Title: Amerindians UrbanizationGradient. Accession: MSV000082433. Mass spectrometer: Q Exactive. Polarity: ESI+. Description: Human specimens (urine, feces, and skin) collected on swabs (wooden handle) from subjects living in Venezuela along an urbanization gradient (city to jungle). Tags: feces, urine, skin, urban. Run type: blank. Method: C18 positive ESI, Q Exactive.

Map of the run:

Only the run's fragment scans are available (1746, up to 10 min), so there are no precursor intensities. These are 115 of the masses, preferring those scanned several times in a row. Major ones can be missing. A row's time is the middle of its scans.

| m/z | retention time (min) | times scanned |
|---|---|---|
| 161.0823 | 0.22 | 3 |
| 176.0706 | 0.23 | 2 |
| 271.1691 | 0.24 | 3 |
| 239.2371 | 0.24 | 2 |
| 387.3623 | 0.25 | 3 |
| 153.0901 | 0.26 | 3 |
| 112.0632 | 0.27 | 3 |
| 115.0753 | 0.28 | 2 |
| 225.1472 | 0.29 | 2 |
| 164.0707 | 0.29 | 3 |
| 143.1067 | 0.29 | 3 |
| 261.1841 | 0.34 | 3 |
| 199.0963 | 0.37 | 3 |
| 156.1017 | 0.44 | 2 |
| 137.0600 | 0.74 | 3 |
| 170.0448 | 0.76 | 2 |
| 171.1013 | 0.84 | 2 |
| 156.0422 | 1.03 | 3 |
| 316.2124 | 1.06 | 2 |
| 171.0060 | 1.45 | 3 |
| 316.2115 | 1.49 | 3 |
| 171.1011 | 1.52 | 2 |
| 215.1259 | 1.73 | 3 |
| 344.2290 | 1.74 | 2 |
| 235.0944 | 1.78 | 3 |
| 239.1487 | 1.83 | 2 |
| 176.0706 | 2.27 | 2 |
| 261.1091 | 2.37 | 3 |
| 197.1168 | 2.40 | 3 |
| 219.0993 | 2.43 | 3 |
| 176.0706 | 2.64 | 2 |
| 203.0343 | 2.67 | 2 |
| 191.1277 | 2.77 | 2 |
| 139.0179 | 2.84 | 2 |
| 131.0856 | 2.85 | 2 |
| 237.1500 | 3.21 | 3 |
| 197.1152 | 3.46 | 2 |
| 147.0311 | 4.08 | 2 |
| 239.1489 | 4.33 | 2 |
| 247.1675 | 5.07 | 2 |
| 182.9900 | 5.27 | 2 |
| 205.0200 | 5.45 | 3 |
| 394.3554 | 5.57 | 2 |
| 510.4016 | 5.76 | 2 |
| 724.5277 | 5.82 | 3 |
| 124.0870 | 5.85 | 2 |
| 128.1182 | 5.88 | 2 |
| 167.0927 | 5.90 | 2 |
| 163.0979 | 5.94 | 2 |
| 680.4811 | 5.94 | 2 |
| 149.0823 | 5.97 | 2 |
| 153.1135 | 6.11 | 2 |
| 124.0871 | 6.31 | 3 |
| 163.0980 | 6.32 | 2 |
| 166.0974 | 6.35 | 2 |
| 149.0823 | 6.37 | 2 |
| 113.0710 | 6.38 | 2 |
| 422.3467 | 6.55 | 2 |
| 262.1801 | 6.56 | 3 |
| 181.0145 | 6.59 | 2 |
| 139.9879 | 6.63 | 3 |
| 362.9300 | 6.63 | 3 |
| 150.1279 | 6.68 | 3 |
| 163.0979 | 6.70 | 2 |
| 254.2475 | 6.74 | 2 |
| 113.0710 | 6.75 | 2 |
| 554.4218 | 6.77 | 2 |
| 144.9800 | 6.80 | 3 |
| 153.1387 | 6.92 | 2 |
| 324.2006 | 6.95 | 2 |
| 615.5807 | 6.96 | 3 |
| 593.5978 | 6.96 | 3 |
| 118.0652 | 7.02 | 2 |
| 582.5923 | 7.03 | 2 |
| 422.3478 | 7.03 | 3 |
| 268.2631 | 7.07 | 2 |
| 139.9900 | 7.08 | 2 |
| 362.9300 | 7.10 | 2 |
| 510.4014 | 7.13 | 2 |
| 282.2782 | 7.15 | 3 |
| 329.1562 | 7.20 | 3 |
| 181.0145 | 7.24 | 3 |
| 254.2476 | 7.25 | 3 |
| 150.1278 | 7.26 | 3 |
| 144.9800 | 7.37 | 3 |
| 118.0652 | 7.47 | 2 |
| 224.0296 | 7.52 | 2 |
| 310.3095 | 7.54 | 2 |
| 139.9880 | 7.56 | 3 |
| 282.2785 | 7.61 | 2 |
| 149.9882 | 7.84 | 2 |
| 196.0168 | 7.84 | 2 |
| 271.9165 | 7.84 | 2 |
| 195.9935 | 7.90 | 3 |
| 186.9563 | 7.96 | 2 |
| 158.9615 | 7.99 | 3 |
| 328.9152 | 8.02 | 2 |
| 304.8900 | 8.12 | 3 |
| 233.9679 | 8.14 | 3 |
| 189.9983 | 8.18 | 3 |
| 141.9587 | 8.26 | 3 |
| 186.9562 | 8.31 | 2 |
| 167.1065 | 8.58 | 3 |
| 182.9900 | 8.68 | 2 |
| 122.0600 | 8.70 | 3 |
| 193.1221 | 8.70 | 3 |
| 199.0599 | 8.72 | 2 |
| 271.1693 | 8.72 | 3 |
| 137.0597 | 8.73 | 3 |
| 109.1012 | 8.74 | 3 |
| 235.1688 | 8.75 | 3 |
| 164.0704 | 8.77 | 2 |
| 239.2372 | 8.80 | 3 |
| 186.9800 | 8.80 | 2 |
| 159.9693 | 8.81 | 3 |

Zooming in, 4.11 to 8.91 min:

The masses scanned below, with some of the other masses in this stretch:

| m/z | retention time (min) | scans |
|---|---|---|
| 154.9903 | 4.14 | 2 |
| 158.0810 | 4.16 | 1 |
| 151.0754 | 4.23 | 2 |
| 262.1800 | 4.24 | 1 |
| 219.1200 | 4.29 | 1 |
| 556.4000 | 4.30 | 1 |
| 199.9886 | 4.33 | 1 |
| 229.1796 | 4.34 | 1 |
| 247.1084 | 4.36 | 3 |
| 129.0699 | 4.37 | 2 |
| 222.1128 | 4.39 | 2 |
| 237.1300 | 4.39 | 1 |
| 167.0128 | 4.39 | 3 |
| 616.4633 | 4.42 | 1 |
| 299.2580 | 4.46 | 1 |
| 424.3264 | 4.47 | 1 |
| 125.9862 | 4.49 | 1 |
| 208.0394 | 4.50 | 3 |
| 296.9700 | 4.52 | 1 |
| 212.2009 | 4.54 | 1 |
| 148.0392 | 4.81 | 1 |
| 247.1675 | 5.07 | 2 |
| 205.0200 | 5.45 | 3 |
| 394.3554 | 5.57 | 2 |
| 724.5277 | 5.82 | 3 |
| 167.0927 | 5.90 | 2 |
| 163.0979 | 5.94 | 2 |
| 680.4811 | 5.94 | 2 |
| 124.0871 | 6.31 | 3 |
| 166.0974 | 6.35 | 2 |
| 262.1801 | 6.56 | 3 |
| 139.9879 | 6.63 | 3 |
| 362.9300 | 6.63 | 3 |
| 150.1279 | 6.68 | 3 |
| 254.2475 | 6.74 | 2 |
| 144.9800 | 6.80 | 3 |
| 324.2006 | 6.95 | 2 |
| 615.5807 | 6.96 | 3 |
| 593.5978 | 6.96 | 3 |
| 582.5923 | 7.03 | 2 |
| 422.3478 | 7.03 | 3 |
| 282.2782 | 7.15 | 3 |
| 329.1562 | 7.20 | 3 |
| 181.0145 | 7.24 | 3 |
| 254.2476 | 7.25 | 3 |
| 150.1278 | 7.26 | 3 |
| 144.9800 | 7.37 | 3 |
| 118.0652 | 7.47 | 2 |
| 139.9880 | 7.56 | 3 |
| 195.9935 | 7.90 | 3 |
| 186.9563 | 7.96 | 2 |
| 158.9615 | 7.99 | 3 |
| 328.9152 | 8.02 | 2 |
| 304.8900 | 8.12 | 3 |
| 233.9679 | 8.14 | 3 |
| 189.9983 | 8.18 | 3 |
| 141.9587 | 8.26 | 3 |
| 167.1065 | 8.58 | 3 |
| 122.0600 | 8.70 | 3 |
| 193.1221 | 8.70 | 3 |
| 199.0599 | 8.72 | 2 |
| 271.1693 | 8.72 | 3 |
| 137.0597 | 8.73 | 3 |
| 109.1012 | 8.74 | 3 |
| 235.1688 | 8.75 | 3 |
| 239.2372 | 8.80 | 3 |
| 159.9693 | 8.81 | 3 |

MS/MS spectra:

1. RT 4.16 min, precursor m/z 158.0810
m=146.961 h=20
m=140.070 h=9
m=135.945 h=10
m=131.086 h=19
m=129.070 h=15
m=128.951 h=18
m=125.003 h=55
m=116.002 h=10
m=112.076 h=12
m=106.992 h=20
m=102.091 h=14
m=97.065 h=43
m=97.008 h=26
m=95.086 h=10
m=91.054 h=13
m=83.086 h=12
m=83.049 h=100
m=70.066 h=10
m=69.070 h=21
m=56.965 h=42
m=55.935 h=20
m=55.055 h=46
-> Ion C7H12NO3+, likely [M+H]+ of C7H11NO3; structure open.

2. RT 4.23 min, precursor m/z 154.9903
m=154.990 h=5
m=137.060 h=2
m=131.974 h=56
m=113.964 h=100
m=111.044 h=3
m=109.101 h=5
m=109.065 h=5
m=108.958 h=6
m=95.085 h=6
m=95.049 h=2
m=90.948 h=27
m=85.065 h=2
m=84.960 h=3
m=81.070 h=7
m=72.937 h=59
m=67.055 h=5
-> Likely inorganic or metal-containing ion.

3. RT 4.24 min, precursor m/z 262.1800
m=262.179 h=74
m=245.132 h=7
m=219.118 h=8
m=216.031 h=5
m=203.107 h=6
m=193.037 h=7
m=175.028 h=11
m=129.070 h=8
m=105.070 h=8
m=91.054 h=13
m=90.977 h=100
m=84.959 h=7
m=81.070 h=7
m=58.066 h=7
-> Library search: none. No confident formula. By mass alone: 129.070 C10H9+, 105.070 C8H9+, 91.054 C7H7+, 81.070 C6H9+, 58.066 C3H8N+.

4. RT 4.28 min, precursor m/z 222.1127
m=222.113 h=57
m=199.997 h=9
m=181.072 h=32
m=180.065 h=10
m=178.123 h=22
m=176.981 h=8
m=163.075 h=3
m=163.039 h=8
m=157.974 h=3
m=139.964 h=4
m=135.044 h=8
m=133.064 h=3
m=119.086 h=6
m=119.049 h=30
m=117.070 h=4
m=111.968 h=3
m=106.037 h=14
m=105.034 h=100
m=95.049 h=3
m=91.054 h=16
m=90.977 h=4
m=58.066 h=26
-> Ion formula C12H16NO3+; adduct and structure open. A better scan would help confirm this.
Peaks: 222.113 C12H16NO3+ precursor; 180.065 C9H10NO3+ (C3H6 lost); 178.123 C11H16NO+ (CO2 lost); 163.039 C9H7O3+ (C3H9N lost); 135.044 C8H7O2+ (C4H9NO lost); 119.086 C9H11+; 119.049 C8H7O+; 105.034 C7H5O+; 91.054 C7H7+; 58.066 C3H8N+
Possible structures for C12H16NO3 [M]+ (probability): 0.09 C[N+](C)(C)CC(=O)c1ccc(C(=O)O)cc1 (in silico); 0.09 C[N+](C)(C)C(C(=O)O)C(=O)c1ccccc1 (in silico); 0.82 none of these

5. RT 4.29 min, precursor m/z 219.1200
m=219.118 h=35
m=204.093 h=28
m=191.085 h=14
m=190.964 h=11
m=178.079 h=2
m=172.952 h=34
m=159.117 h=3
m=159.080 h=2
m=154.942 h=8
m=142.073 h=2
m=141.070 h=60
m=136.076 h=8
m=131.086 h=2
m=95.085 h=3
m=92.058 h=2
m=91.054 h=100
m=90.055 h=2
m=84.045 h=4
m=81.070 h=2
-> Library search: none. No confident formula. By mass alone: 136.076 C8H10NO+, 91.054 C7H7+. Often a marker: 91.054 (benzyl or tropylium); isomers are possible.

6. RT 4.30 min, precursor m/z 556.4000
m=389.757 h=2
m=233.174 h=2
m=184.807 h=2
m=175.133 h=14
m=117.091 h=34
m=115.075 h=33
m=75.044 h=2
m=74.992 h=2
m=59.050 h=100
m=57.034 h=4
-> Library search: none. Candidate ion formulas, none certain: C34H54NO5+, score 0.87. Under C34H54NO5+: peaks explained: 175.133 C9H19O3+, 117.091 C6H13O2+, 115.075 C6H11O2+, 59.050 C3H7O+, 57.034 C3H5O+.

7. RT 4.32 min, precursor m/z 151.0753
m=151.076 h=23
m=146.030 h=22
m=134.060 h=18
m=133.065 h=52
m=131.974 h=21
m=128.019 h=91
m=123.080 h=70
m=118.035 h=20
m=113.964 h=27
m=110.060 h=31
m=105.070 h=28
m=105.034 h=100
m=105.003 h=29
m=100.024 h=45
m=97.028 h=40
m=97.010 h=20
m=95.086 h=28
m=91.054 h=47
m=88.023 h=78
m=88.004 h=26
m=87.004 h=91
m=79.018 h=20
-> Ion C9H11O2+, likely [M+H]+ of C9H10O2; structure open.

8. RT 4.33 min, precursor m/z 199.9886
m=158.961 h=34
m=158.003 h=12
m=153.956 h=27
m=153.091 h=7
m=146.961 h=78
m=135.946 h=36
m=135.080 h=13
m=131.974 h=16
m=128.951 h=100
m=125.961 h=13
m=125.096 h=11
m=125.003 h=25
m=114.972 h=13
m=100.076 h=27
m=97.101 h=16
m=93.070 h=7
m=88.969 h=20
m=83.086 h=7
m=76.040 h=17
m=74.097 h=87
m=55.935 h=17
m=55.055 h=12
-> Likely inorganic or metal-containing ion.

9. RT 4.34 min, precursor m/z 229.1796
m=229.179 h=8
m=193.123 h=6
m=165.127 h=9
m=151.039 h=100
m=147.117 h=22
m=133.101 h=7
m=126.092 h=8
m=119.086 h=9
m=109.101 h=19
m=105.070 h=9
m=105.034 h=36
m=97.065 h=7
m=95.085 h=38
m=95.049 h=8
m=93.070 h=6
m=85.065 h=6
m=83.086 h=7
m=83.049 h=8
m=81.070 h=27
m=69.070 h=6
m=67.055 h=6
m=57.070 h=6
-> Ion C13H25O3+, likely [M+H]+ of C13H24O3; structure open.

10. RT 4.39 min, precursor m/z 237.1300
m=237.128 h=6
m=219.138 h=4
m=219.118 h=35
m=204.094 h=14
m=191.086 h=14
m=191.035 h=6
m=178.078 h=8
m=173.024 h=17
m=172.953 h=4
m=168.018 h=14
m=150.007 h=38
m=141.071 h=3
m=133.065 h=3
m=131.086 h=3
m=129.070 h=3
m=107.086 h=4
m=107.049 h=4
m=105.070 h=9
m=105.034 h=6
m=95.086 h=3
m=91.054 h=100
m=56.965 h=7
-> Ion C17H17O+, likely [M+H]+ of C17H16O; structure open.
Peaks: 237.128 C17H17O+ precursor; 219.118 C17H15+ (H2O lost); 204.094 C16H12+•; 191.086 C15H11+ (C2H6O lost); 105.070 C8H9+; 105.034 C7H5O+; 91.054 C7H7+

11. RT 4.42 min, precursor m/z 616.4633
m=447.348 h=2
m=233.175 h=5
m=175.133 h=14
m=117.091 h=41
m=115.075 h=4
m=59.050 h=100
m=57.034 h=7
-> [M+NH4]+ of C30H62O11, probably PPG (10), CC(O)COC(C)COC(C)COC(C)COC(C)COC(C)COC(C)COC(C)COC(C)COC(C)CO. Likely class: Organooxygen compounds.
Peaks: 233.175 C12H25O4+; 175.133 C9H19O3+; 117.091 C6H13O2+; 59.050 C3H7O+; 57.034 C3H5O+
Possible structures for C30H62O11 [M+NH4]+ (probability): 0.81 PPG (10), CC(O)COC(C)COC(C)COC(C)COC(C)COC(C)COC(C)COC(C)COC(C)COC(C)CO; 0.06 CC(O)COC(C)COC(C)COC(C)COC(C)COCC(C)OCC(C)OCC(C)OCC(C)OCC(C)O; 0.13 none of these

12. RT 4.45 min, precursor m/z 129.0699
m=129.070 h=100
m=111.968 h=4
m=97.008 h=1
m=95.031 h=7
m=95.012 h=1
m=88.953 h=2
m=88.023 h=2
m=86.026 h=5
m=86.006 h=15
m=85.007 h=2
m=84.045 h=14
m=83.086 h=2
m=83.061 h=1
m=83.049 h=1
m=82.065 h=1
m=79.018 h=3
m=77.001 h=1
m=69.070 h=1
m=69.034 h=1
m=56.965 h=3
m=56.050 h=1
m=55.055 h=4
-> Tentative composition C10H9+.

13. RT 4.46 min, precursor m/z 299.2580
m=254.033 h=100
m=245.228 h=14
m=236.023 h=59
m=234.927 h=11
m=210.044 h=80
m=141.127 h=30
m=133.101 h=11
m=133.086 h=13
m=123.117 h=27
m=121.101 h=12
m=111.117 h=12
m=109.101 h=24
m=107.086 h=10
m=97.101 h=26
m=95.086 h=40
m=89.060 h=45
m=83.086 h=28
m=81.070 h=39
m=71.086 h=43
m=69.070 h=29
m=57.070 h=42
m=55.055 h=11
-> Ion C18H35O3+, likely [M+H]+ of C18H34O3; structure open.
Peaks: 245.228 C18H29+ (3 H2O lost); 141.127 C9H17O+; 133.101 C10H13+; 123.117 C9H15+; 121.101 C9H13+; 111.117 C8H15+; 109.101 C8H13+; 107.086 C8H11+; 97.101 C7H13+; 95.086 C7H11+; 83.086 C6H11+; 81.070 C6H9+; 71.086 C5H11+; 69.070 C5H9+; 57.070 C4H9+; 55.055 C4H7+
Possible structures for C18H34O3 [M+H]+ (probability): 0.10 FA 18:1+1O, CCCCCCCCC1OC1CCCCCCCC(=O)O; 0.04 10-Oxooctadecanoic acid, CCCCCCCCC(=O)CCCCCCCCC(=O)O; 0.86 none of these

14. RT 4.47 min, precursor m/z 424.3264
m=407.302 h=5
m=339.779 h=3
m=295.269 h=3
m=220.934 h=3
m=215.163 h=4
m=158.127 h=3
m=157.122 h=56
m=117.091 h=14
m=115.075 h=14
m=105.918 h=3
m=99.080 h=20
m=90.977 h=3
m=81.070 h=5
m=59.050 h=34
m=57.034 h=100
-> [M+NH4]+ of C21H42O7; best candidate, uncertain: C=CCOCC(C)OCC(C)OCC(C)OCC(C)OCC(C)OCC(C)O. Likely class: Organooxygen compounds.
Peaks: 407.302 C21H43O7+ (NH3 lost); 157.122 C9H17O2+; 117.091 C6H13O2+; 115.075 C6H11O2+; 99.080 C6H11O+; 81.070 C6H9+; 59.050 C3H7O+; 57.034 C3H5O+
Possible structures for C21H42O7 [M+NH4]+ (probability): 0.61 C=CCOCC(C)OCC(C)OCC(C)OCC(C)OCC(C)OCC(C)O; 0.03 C=CCOC(C)COC(C)COC(C)COC(C)COC(C)COC(C)CO (in silico); 0.36 none of these

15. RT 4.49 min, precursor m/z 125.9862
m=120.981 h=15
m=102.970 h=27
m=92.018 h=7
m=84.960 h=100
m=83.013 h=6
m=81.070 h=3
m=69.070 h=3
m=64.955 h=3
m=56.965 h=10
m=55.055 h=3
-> Reads as calcium adduct ion (CaC3H4NO2+).

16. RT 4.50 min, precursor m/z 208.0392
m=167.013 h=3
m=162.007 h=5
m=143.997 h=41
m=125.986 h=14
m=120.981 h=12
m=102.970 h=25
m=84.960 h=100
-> Reads as calcium adduct ion (CaC7H10N3O2+).

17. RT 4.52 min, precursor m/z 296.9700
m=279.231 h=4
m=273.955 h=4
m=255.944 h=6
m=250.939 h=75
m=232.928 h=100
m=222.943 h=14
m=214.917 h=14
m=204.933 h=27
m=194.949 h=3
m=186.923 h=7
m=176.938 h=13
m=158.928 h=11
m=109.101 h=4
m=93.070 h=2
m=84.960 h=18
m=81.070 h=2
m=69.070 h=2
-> Likely inorganic or metal-containing ion.

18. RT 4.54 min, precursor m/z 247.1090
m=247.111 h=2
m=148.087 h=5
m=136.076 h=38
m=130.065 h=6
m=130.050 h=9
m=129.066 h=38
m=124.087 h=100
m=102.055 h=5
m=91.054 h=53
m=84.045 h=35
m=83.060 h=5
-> [M+H]+ of C13H14N2O3, probably Antineoplaston A10, O=C1CCC(NC(=O)Cc2ccccc2)C(=O)N1. Likely class: Carboxylic acids and derivatives.
Peaks: 136.076 C8H10NO+ (*NC(=O)Cc1ccccc1); 130.065 C9H8N+; 130.050 C5H8NO3+; 129.066 C5H9N2O2+ (*NC1CCC(=O)NC1=O); 102.055 C4H8NO2+; 91.054 C7H7+ benzyl/tropylium; 84.045 C4H6NO+; 83.060 C4H7N2+
Possible structures (probability): 0.78 Antineoplaston A10, O=C1CCC(NC(=O)Cc2ccccc2)C(=O)N1 as [M+H]+; 0.14 Phenylacetylglutamine, NC(=O)CCC(NC(=O)Cc1ccccc1)C(=O)O as [M+H-H2O]+; 0.08 none of these

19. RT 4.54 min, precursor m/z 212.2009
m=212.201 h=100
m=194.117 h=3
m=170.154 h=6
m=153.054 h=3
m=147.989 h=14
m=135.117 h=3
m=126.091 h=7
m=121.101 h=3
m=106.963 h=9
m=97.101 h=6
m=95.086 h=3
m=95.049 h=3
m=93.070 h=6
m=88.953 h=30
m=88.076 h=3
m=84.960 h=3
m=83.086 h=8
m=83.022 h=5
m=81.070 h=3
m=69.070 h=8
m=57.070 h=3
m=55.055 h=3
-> Ion C13H26NO+, likely [M+H]+ of C13H25NO; structure open.

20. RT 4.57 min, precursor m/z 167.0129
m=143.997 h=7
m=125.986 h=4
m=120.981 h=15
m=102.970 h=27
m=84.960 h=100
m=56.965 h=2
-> Likely inorganic or metal-containing ion.

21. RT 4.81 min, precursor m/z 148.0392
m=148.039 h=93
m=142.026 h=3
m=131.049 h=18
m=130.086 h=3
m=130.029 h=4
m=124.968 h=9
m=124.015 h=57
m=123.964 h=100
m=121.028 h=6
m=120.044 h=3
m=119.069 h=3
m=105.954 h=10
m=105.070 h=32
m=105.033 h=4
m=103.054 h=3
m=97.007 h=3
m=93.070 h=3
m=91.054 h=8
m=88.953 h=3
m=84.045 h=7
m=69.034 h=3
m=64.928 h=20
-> Tentative composition C8H6NO2+. This spectrum alone may not be enough to confirm it. Some main peaks are unassigned, so the spectrum may be mixed.

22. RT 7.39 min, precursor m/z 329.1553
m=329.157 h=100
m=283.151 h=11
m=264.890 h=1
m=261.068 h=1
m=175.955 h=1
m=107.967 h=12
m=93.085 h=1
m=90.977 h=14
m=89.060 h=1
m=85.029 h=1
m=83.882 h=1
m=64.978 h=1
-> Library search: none. No confident formula. Neutral losses: CH2O2 to 283.151. By mass alone: 89.060 C4H9O2+, 85.029 C4H5O2+.

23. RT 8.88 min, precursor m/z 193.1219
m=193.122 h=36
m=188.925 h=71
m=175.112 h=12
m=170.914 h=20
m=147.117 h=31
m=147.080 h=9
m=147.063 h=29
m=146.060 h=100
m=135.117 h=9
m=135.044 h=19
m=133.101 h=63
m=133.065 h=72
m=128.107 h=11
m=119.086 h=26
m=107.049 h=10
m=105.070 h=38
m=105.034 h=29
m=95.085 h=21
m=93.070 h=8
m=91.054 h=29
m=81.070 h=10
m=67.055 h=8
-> Ion C12H17O2+, likely [M+H]+ of C12H16O2; structure open.
Peaks: 193.122 C12H17O2+ precursor; 175.112 C12H15O+ (H2O lost); 147.117 C11H15+ (CH2O2 lost); 147.080 C10H11O+ (C2H6O lost); 135.117 C10H15+ (C2H2O2 lost); 135.044 C8H7O2+ (C4H10 lost); 133.101 C10H13+ (C2H4O2 lost); 133.065 C9H9O+ (C3H8O lost); 119.086 C9H11+ (C3H6O2 lost); 107.049 C7H7O+ (C5H10O lost); 105.070 C8H9+ (C4H8O2 lost); 105.034 C7H5O+ (C5H12O lost); 95.085 C7H11+ (C5H6O2 lost); 93.070 C7H9+; 91.054 C7H7+; 81.070 C6H9+; 67.055 C5H7+

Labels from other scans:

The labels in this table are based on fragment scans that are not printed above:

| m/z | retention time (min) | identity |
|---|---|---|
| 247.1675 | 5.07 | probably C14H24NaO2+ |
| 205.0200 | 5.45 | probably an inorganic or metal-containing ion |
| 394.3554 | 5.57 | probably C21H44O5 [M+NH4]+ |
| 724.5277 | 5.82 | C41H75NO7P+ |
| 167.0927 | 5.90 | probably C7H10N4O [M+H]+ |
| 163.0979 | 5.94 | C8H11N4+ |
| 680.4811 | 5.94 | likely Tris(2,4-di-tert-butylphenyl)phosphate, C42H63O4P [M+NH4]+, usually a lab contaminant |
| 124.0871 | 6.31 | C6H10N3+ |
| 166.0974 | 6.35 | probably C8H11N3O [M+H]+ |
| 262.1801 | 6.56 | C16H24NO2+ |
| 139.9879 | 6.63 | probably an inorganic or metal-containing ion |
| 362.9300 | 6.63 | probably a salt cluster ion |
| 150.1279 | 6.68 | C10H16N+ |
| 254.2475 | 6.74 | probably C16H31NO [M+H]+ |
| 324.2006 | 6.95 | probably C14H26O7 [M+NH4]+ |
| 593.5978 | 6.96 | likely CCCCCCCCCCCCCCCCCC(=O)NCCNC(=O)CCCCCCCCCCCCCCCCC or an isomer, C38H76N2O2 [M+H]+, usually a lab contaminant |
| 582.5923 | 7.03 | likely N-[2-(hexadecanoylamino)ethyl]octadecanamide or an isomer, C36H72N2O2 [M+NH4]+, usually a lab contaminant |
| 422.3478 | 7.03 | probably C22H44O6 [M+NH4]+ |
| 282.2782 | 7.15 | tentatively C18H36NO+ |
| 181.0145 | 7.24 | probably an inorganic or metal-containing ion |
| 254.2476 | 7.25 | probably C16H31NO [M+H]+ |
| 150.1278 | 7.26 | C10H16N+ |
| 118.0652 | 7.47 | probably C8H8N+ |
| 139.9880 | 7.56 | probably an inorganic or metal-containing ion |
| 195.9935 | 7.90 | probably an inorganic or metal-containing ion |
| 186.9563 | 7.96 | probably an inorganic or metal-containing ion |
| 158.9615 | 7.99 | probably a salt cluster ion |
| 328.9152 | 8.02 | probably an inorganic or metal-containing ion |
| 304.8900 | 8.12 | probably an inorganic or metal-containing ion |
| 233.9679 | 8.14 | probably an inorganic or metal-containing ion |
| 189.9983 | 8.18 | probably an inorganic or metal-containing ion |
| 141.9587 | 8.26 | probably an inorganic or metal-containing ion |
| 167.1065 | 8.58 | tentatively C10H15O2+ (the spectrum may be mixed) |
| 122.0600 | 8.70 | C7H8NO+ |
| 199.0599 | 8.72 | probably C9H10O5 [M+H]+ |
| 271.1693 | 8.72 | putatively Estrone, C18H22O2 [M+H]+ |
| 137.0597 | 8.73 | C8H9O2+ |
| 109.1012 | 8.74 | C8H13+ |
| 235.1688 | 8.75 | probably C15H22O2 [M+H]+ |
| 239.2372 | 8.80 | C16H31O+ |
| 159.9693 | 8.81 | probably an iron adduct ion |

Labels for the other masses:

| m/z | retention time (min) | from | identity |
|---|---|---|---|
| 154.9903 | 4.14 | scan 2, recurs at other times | probably an inorganic or metal-containing ion (perhaps background, or a peak's tail) |
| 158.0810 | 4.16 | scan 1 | probably C7H11NO3 [M+H]+ |
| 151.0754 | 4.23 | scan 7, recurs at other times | probably C9H10O2 [M+H]+ (perhaps background, or a peak's tail) |
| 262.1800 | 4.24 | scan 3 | no label |
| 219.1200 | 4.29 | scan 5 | no label |
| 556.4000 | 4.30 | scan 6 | no label |
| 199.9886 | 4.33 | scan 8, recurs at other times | probably an inorganic or metal-containing ion (perhaps background, or a peak's tail) |
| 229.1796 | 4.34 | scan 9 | probably C13H24O3 [M+H]+ |
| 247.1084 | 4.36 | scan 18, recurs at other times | likely Antineoplaston A10, C13H14N2O3 [M+H]+ (perhaps background, or a peak's tail) |
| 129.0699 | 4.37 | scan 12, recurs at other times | tentatively C10H9+ (perhaps background, or a peak's tail) |
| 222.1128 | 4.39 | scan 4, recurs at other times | probably C12H16NO3+ (perhaps background, or a peak's tail) |
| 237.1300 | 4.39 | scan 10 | probably C17H16O [M+H]+ |
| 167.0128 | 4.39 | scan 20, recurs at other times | probably an inorganic or metal-containing ion (perhaps background, or a peak's tail) |
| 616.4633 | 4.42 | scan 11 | likely PPG (10), C30H62O11 [M+NH4]+, usually a lab contaminant |
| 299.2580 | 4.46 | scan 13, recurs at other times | probably C18H34O3 [M+H]+ (perhaps background, or a peak's tail) |
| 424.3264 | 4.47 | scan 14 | tentatively C=CCOCC(C)OCC(C)OCC(C)OCC(C)OCC(C)OCC(C)O, C21H42O7 [M+NH4]+, usually a lab contaminant |
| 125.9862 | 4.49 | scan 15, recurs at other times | probably a calcium adduct ion (perhaps background, or a peak's tail) |
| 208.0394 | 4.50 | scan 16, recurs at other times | probably a calcium adduct ion (perhaps background, or a peak's tail) |
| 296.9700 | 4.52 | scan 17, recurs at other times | probably an inorganic or metal-containing ion (perhaps background, or a peak's tail) |
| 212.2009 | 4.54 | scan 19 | probably C13H25NO [M+H]+ |
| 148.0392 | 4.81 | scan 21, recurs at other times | tentatively C8H6NO2+ (the spectrum may be mixed) (perhaps background, or a peak's tail) |
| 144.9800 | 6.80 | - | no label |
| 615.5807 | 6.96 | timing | probably [M+Na]+ of the molecule that gives 593.5978 (C38H76N2O2), usually a lab contaminant |
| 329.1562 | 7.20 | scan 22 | no label |
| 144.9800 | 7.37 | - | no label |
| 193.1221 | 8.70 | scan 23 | probably C12H16O2 [M+H]+ |

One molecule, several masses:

- At 6.96 min, 2 masses probably come from one molecule, likely CCCCCCCCCCCCCCCCCC(=O)NCCNC(=O)CCCCCCCCCCCCCCCCC or an isomer (C38H76N2O2), usually a lab contaminant: 593.5978 [M+H]+ and 615.5807 [M+Na]+.